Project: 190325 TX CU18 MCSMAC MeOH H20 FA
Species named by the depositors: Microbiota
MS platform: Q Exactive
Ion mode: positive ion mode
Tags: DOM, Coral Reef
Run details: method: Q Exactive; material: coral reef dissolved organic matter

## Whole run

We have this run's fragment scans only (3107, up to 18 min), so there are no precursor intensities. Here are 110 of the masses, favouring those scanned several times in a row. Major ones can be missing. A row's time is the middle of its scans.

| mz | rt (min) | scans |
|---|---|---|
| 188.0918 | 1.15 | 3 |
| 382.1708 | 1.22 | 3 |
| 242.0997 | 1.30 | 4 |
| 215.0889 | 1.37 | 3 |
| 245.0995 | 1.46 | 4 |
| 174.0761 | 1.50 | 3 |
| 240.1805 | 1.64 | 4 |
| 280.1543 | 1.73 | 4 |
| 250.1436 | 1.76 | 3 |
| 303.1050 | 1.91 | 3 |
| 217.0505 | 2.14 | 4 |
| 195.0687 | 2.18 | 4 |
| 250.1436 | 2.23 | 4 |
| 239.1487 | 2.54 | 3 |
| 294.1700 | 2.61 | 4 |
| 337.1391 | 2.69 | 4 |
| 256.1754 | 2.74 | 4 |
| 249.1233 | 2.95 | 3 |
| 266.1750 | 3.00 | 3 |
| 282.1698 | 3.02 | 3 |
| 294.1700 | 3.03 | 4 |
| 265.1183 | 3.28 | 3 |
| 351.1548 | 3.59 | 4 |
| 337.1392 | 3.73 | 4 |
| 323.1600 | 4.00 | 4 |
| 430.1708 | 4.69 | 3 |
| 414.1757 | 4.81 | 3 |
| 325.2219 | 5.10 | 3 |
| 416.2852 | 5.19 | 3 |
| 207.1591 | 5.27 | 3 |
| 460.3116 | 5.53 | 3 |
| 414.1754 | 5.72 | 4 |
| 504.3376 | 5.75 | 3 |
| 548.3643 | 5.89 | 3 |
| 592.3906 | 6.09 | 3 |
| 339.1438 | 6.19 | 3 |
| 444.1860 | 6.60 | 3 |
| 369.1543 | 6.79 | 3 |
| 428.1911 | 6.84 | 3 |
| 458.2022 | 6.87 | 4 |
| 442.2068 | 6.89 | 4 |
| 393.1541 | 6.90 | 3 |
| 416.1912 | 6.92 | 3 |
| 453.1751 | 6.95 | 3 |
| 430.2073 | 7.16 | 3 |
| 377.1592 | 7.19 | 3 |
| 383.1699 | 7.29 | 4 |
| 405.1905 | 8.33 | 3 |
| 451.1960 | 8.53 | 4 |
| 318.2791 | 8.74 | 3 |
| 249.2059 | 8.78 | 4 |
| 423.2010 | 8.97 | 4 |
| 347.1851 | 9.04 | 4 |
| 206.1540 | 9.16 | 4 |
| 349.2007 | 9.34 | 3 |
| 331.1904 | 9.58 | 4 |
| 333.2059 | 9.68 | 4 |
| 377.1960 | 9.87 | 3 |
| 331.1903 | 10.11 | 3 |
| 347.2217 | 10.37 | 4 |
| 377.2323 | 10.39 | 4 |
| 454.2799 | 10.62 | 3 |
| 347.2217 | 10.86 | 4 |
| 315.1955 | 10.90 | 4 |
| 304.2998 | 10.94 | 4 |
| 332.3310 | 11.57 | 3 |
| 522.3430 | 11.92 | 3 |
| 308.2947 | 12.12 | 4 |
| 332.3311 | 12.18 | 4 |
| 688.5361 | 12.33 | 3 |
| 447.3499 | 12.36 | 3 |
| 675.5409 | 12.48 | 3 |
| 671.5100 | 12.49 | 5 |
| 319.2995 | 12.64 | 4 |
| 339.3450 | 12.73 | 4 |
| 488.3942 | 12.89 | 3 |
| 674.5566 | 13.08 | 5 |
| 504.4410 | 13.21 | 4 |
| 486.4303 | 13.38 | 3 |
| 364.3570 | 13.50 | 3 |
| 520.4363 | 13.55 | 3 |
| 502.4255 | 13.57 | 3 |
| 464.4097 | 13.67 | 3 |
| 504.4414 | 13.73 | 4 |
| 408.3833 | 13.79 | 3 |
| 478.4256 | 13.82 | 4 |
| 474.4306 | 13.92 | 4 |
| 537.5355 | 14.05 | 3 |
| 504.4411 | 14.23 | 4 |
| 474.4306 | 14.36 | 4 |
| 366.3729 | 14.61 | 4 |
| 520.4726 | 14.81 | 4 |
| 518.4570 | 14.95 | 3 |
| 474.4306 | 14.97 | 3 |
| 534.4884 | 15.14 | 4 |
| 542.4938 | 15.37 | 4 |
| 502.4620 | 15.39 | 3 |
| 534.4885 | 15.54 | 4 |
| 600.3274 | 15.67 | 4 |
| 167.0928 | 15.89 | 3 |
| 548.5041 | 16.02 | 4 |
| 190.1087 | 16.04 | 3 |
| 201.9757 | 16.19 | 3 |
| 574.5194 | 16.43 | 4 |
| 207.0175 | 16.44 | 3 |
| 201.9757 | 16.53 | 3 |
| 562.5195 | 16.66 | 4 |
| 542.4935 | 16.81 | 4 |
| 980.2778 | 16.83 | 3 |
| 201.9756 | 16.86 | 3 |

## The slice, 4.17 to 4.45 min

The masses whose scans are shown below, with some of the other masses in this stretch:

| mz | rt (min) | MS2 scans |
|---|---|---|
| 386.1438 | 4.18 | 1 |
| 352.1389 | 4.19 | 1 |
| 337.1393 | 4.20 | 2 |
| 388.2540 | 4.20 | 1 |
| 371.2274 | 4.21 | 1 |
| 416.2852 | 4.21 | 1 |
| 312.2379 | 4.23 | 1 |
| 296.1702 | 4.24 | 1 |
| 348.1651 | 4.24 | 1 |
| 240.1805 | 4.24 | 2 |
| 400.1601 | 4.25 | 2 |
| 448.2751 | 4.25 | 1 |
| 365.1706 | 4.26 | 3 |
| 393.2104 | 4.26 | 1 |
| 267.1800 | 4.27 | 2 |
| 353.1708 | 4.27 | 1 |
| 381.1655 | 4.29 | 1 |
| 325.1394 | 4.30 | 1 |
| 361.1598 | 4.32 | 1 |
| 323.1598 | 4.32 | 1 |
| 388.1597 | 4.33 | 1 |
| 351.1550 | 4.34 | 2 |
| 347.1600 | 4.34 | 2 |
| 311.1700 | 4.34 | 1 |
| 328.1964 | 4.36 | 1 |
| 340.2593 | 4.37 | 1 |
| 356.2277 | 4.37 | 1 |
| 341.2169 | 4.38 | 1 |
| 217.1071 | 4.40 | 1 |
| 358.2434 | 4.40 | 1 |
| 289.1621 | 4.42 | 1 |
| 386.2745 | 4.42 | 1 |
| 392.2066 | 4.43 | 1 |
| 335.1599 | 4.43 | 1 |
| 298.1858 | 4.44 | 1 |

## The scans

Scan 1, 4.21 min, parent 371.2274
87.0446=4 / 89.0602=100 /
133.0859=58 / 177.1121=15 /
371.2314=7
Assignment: [M+H]+ of C16H34O9: Octaethylene glycol, OCCOCCOCCOCCOCCOCCOCCOCCO. Likely class: Organooxygen compounds.
Peaks:
89.0602: C4H9O2+ (*CCOCCO)
133.0859: C6H13O3+ (*CCOCCOCCO)
177.1121: C8H17O4+ (*CCOCCOCCOCCO)
371.2314: C16H35O9+ precursor
Possible structures for C16H34O9 [M+H]+ (probability):
Octaethylene glycol, OCCOCCOCCOCCOCCOCCOCCOCCO, p=92%
something else, p=8%

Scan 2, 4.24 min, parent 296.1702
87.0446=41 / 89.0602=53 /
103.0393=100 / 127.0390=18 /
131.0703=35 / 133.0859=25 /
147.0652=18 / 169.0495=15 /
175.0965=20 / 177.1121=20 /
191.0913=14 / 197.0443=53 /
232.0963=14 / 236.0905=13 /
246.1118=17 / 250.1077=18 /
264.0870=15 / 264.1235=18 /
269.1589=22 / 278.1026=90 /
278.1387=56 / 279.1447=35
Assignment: Best ion formula, uncertain: C12H26NO7+.
Peaks:
87.0446: C4H7O2+
89.0602: C4H9O2+
103.0393: C4H7O3+
127.0390: C6H7O3+
131.0703: C6H11O3+
133.0859: C6H13O3+
147.0652: C6H11O4+
175.0965: C8H15O4+
177.1121: C8H17O4+
191.0913: C8H15O5+
279.1447: C12H23O7+ loss of NH3

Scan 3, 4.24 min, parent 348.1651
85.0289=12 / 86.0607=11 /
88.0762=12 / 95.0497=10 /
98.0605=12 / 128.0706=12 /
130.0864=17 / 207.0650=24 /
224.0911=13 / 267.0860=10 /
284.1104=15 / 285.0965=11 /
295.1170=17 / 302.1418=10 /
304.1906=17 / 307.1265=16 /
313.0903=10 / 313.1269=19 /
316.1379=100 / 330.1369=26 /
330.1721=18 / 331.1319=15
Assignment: By mass alone: 130.0864 C6H12NO2+, 128.0706 C6H10NO2+, 98.0605 C5H8NO+, 95.0497 C6H7O+, 88.0762 C4H10NO+, 86.0607 C4H8NO+, 85.0289 C4H5O2+.

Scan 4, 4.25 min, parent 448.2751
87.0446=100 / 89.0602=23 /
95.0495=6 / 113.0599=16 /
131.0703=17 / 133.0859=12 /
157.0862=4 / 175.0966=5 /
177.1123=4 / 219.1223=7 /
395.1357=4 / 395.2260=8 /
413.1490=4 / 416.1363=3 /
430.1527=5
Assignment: Best ion formula, uncertain: C18H42NO11+.
Peaks:
87.0446: C4H7O2+
89.0602: C4H9O2+
95.0495: C6H7O+
113.0599: C6H9O2+
131.0703: C6H11O3+
133.0859: C6H13O3+
175.0966: C8H15O4+
177.1123: C8H17O4+
219.1223: C10H19O5+

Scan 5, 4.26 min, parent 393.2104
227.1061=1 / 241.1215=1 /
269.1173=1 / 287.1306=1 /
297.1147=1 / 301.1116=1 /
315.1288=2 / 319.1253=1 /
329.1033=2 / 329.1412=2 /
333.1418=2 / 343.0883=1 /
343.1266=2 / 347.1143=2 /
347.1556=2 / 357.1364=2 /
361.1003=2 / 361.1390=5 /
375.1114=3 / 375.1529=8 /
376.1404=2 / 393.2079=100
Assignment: Comes out with scan 1, and together they fit one molecule, C16H34O9, as [M+H]+ there and [M+Na]+ here. Without that clue: Unknown.

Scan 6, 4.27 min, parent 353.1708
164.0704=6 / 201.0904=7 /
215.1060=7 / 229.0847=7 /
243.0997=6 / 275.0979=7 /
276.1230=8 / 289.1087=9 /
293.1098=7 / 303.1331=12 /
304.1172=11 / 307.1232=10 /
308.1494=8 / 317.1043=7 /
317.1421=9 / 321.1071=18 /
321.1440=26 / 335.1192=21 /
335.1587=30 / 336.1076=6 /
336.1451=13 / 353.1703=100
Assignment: Neutral losses: NH3 to 336.1451, CH3NO to 308.1494.

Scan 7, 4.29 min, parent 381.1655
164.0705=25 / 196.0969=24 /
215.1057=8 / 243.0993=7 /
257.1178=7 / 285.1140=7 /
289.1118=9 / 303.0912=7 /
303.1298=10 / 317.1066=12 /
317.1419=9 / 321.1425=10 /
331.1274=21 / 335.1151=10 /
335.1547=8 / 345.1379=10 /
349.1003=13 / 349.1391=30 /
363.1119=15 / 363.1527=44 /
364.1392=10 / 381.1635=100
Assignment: Neutral losses: NH3 to 364.1392, CH4O to 349.1391.

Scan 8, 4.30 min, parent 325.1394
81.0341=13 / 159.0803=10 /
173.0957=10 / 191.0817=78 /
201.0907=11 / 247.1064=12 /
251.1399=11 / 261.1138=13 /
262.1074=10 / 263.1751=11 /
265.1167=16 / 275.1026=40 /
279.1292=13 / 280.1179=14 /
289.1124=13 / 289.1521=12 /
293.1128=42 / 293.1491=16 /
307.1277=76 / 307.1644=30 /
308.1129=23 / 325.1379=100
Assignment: Neutral losses: NH3 to 308.1129, CH4O to 293.1128, CH3NO to 280.1179, C2H2O3 to 251.1399. By mass alone: 159.0803 C11H11O+, 81.0341 C5H5O+.

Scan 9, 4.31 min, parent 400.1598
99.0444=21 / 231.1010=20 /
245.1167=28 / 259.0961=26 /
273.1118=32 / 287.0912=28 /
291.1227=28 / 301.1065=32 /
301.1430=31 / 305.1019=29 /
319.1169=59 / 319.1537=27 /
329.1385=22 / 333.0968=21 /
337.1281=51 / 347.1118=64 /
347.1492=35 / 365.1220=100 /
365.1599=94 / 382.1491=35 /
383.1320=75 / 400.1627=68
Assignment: Ion C18H26NO9+, likely [M+NH4]+ of C18H22O9; structure open.

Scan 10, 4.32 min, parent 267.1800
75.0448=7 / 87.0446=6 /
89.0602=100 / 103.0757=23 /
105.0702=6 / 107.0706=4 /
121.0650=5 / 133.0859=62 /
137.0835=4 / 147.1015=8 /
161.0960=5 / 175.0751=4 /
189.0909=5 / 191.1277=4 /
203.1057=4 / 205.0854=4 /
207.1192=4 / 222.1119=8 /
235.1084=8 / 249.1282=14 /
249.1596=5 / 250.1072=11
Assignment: Ion C12H27O6+, likely [M+H]+ of C12H26O6; structure open. Likely class: Organooxygen compounds.
Peaks:
75.0448: C3H7O2+
87.0446: C4H7O2+
89.0602: C4H9O2+
103.0757: C5H11O2+
105.0702: C8H9+
107.0706: C4H11O3+
121.0650: C8H9O+
133.0859: C6H13O3+
147.1015: C7H15O3+

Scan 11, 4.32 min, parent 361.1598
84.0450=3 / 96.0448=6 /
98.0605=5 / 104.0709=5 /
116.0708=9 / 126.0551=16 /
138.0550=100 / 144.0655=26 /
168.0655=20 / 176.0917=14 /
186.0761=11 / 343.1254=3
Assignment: Best ion formula, uncertain: C15H25N2O8+.
Peaks:
96.0448: C5H6NO+
98.0605: C5H8NO+
104.0709: C4H10NO2+
116.0708: C5H10NO2+
126.0551: C6H8NO2+
138.0550: C7H8NO2+
144.0655: C6H10NO3+
168.0655: C8H10NO3+
176.0917: C7H14NO4+
186.0761: C8H12NO4+
Possible structures (probability):
COC(=O)C(C)NC(=O)C(C)OC1C(O)C2COC(O2)C1NC(C)=O as [M+H]+ (in silico), p=9%
COC(=O)C(C)NC(=O)C(C)OC1C(O)C(CO)OC(O)C1NC(C)=O as [M+H-H2O]+ (in silico), p=4%
something else, p=87%

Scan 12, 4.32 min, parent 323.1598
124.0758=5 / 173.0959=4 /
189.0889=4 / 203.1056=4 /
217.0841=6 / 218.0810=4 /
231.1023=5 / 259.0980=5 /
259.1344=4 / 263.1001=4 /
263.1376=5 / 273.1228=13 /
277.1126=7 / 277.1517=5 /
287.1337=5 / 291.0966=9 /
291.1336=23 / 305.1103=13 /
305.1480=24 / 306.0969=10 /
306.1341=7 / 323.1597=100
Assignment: Best ion formula, uncertain: C16H23N2O5+.

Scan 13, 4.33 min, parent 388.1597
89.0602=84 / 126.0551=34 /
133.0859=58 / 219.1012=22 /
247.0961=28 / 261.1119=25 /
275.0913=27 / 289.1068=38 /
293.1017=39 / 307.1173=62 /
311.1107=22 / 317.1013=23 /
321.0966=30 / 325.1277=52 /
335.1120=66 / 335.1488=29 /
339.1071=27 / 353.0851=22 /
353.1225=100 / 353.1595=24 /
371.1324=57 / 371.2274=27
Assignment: Composition C17H26NO9+; not identified further.

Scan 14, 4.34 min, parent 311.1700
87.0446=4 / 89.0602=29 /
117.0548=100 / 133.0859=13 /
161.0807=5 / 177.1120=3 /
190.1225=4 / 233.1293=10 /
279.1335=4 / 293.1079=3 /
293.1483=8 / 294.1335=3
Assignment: [M+H]+ of C13H26O8; a weak lead is COC(=O)COCCOCCOCCOCCOCCO or something close to it.
Peaks:
89.0602: C4H9O2+
117.0548: C5H9O3+
133.0859: C6H13O3+
161.0807: C7H13O4+
Possible structures for C13H26O8 [M+H]+ (probability):
COC(=O)COCCOCCOCCOCCOCCO, p=21%
something else, p=79%

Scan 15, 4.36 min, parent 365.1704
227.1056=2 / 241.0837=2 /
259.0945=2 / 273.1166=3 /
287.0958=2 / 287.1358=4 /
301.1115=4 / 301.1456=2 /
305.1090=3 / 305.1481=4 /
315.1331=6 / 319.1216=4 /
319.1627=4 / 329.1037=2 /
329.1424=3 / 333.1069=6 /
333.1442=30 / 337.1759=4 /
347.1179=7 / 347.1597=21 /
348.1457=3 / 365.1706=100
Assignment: Best ion formula, uncertain: C18H25N2O6+. Another ion of the same compound would help confirm this.

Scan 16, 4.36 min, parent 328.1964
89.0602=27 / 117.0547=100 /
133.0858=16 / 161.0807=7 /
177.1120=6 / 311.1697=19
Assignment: Appears at about the same time as scan 14, and together they fit one molecule, C13H26O8, as [M+H]+ there and [M+NH4]+ here. [M+NH4]+ of C13H26O8, probably COC(=O)COCCOCCOCCOCCOCCO.
Peaks:
89.0602: C4H9O2+ (*CCOCCO)
117.0547: C5H9O3+
133.0858: C6H13O3+ (*CCOCCOCCO)
161.0807: C7H13O4+
177.1120: C8H17O4+ (*CCOCCOCCOCCO)
Possible structures for C13H26O8 [M+NH4]+ (probability):
COC(=O)COCCOCCOCCOCCOCCO, p=73%
something else, p=27%

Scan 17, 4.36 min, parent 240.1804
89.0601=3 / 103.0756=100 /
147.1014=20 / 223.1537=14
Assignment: [M+NH4]+ of C10H22O5: Tetraglyme, COCCOCCOCCOCCOC.
Peaks:
103.0756: C5H11O2+ (*CCOCCOC)
147.1014: C7H15O3+ (*CCOCCOCCOC)
223.1537: C10H23O5+ loss of NH3
Possible structures for C10H22O5 [M+NH4]+ (probability):
Tetraglyme, COCCOCCOCCOCCOC, p=97%
something else, p=3%

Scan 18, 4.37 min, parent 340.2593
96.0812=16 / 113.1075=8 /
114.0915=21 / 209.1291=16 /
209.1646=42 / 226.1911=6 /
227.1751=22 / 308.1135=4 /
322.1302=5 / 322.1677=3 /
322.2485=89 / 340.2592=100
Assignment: Composition C18H34N3O3+; not identified further. Likely class: Lactams.
Peaks:
96.0812: C6H10N+
113.1075: C6H13N2+
114.0915: C6H12NO+
209.1291: C11H17N2O2+
209.1646: C12H21N2O+
226.1911: C12H24N3O+
227.1751: C12H23N2O2+
340.2592: C18H34N3O3+ precursor

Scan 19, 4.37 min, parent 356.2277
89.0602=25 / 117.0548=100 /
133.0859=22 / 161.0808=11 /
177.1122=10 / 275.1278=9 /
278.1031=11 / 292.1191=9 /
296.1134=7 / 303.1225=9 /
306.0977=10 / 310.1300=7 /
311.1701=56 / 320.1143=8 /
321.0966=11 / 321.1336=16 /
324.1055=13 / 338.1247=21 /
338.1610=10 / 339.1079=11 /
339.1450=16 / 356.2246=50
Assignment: Ion C15H34NO8+, likely [M+NH4]+ of C15H30O8; structure open.
Peaks:
89.0602: C4H9O2+
117.0548: C5H9O3+
133.0859: C6H13O3+
161.0808: C7H13O4+
177.1122: C8H17O4+
311.1701: C13H27O8+ loss of C2H7N
356.2246: C15H34NO8+ precursor

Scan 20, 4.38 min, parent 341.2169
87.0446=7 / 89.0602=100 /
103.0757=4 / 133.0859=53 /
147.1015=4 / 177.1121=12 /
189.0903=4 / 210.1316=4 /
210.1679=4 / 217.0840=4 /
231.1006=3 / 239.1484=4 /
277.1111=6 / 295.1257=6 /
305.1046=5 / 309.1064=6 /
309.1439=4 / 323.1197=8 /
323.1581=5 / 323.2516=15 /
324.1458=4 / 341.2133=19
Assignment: Ion C15H33O8+, likely [M+H]+ of C15H32O8; structure open.
Peaks:
87.0446: C4H7O2+
89.0602: C4H9O2+
133.0859: C6H13O3+
147.1015: C7H15O3+
177.1121: C8H17O4+
Possible structures for C15H32O8 [M+H]+ (probability):
COCCOCCOCCOCCOCCOCCOCCO, p=14%
something else, p=86%

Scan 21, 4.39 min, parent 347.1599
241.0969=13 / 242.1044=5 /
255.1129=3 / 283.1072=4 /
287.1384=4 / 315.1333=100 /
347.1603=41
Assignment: Composition C18H23N2O5+; not identified further.

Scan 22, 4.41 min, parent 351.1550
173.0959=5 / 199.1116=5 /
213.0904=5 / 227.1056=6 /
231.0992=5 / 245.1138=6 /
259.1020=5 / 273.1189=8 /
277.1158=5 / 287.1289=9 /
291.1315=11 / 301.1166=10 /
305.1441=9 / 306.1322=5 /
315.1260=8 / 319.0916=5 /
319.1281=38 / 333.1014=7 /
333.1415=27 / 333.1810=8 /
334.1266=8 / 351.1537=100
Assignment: Unassigned.

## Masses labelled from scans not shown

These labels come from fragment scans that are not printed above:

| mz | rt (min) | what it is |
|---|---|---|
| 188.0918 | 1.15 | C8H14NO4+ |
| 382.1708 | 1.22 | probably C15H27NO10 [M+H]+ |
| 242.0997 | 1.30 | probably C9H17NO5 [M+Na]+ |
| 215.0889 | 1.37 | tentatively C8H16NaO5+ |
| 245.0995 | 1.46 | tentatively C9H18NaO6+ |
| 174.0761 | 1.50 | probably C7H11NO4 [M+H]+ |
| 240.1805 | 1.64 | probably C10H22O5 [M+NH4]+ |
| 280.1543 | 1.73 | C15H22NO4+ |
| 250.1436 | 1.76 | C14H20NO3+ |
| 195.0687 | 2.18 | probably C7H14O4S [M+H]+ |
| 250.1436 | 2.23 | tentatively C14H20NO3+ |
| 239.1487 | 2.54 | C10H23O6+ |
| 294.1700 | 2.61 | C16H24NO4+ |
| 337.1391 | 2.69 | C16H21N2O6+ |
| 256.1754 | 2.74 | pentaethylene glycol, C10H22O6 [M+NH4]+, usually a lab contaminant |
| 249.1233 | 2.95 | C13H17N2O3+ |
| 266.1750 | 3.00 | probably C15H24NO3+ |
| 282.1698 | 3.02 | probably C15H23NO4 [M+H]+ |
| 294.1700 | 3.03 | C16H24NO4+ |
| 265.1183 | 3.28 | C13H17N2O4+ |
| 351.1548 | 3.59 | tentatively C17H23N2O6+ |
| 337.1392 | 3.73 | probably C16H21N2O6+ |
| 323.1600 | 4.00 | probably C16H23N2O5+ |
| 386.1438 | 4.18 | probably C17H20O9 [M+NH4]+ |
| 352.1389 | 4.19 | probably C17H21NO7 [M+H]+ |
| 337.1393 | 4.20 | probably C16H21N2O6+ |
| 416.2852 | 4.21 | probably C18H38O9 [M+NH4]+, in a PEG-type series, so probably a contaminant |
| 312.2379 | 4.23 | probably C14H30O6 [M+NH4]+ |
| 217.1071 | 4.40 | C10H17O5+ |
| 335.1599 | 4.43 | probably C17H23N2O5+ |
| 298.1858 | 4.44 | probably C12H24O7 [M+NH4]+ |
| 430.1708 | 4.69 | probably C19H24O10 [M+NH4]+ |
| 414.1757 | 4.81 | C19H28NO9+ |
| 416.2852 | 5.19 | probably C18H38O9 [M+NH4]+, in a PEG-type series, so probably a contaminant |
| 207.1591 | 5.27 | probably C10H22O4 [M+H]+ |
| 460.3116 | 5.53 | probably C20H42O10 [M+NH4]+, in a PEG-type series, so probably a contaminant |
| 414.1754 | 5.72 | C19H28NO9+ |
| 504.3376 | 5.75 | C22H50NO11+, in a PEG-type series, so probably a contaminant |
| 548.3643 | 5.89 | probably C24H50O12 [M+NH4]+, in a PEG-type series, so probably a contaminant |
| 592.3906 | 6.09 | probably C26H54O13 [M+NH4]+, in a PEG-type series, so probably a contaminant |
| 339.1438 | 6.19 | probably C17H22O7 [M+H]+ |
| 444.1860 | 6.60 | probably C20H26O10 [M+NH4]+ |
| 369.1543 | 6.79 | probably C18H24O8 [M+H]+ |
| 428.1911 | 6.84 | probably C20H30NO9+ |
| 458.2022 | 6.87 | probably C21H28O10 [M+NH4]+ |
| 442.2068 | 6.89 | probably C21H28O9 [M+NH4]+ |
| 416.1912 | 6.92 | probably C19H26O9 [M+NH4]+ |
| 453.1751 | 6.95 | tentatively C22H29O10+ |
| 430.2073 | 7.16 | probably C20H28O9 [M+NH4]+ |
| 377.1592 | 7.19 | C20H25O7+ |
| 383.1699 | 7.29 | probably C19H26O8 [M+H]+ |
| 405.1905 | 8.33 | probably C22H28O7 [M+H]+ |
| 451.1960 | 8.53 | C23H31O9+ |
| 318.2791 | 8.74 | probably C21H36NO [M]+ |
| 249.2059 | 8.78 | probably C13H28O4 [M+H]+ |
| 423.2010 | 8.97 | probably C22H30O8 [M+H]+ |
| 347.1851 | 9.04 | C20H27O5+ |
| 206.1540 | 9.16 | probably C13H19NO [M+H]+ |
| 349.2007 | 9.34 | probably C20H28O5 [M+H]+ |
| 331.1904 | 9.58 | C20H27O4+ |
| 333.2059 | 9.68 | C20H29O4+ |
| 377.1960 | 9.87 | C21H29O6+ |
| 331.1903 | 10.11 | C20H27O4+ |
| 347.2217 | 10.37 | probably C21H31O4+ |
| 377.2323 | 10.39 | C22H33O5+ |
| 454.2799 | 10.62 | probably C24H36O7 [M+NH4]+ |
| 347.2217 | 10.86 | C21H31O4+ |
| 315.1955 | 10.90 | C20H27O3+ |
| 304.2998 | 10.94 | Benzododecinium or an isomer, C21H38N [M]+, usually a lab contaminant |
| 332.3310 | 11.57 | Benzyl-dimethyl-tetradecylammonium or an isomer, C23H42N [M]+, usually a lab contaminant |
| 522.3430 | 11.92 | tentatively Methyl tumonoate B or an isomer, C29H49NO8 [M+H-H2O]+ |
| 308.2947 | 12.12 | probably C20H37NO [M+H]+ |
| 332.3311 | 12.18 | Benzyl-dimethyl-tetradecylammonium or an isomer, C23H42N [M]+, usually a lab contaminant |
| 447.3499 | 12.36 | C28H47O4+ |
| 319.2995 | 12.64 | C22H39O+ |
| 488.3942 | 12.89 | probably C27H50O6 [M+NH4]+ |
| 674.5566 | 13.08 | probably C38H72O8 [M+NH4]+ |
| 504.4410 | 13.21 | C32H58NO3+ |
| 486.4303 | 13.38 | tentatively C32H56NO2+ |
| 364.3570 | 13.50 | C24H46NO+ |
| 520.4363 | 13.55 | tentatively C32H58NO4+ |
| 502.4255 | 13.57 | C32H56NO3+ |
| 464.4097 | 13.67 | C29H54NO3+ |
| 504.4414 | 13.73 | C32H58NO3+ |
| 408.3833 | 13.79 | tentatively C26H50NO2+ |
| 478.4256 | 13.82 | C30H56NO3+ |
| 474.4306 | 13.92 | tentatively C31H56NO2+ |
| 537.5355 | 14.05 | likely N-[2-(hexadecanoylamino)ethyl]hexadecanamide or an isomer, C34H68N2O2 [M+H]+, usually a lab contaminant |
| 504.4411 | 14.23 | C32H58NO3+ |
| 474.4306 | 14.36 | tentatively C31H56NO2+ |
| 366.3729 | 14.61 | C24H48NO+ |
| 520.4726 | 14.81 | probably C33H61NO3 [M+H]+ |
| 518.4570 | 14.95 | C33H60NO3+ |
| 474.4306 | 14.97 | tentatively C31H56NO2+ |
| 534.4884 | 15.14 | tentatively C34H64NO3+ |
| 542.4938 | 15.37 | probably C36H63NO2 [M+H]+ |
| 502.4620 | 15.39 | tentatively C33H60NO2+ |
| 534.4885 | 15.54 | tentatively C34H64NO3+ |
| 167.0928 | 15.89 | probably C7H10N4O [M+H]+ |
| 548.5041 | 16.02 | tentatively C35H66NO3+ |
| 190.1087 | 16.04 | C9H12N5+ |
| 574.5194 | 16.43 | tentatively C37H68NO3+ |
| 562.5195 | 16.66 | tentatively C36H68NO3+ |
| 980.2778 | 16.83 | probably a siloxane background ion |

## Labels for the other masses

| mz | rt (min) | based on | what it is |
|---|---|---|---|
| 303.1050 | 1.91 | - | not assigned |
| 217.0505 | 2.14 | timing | probably [M+Na]+ of the molecule that gives 195.0687 (C7H14O4S) |
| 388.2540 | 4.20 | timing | probably [M+NH4]+ of the molecule that gives 371.2274 (Octaethylene glycol), usually a lab contaminant |
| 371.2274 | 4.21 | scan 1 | Octaethylene glycol, C16H34O9 [M+H]+, usually a lab contaminant |
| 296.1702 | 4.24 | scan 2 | tentatively C12H26NO7+ |
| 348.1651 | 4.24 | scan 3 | not assigned |
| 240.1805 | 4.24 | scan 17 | Tetraglyme, C10H22O5 [M+NH4]+, usually a lab contaminant |
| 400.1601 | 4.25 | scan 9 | probably C18H22O9 [M+NH4]+ |
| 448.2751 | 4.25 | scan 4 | tentatively C18H42NO11+ |
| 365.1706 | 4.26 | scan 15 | tentatively C18H25N2O6+ |
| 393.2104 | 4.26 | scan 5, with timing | probably [M+Na]+ of the molecule that gives 371.2274 (Octaethylene glycol), usually a lab contaminant |
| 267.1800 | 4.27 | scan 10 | probably C12H26O6 [M+H]+, in a PEG-type series, so probably a contaminant |
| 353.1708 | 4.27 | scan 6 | not assigned |
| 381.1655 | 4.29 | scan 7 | not assigned |
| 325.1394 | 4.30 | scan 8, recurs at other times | not assigned (perhaps background, or a peak's tail) |
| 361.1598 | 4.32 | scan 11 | tentatively C15H25N2O8+ |
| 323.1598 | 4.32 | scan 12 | tentatively C16H23N2O5+ |
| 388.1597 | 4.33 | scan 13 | probably C17H26NO9+ |
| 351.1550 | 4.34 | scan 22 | not assigned |
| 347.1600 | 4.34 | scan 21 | probably C18H23N2O5+ |
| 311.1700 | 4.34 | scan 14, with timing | probably [M+H]+ of the molecule that gives 328.1964 (likely COC(=O)COCCOCCOCCOCCOCCO), usually a lab contaminant |
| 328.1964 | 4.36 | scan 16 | likely COC(=O)COCCOCCOCCOCCOCCO, C13H26O8 [M+NH4]+, usually a lab contaminant |
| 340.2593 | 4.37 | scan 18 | C18H34N3O3+ |
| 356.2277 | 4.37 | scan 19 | probably C15H30O8 [M+NH4]+, in a PEG-type series, so probably a contaminant |
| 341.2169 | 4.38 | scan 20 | probably C15H32O8 [M+H]+ |
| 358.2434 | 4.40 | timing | probably [M+NH4]+ of the molecule that gives 341.2169 (C15H32O8) |
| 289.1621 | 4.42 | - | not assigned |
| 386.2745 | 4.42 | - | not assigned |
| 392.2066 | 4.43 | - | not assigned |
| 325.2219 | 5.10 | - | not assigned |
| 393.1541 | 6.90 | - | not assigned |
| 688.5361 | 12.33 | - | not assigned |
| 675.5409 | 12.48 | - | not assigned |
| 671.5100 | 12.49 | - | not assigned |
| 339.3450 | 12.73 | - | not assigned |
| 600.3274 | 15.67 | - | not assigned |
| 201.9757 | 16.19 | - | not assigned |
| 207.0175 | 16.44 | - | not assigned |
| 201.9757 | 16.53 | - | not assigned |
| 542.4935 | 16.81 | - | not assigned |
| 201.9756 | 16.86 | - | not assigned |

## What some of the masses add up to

- At 2.18 min, 2 masses probably come from one molecule, C7H14O4S: 195.0687 [M+H]+ and 217.0505 [M+Na]+.
- At 4.21 min, 3 masses probably come from one molecule, Octaethylene glycol (C16H34O9), usually a lab contaminant: 371.2274 [M+H]+, 393.2104 [M+Na]+ and 388.2540 [M+NH4]+.
- At 4.36 min, 2 masses probably come from one molecule, likely COC(=O)COCCOCCOCCOCCOCCO (C13H26O8), usually a lab contaminant: 328.1964 [M+NH4]+ and 311.1700 [M+H]+.
- At 4.38 min, 2 masses probably come from one molecule, C15H32O8: 341.2169 [M+H]+ and 358.2434 [M+NH4]+.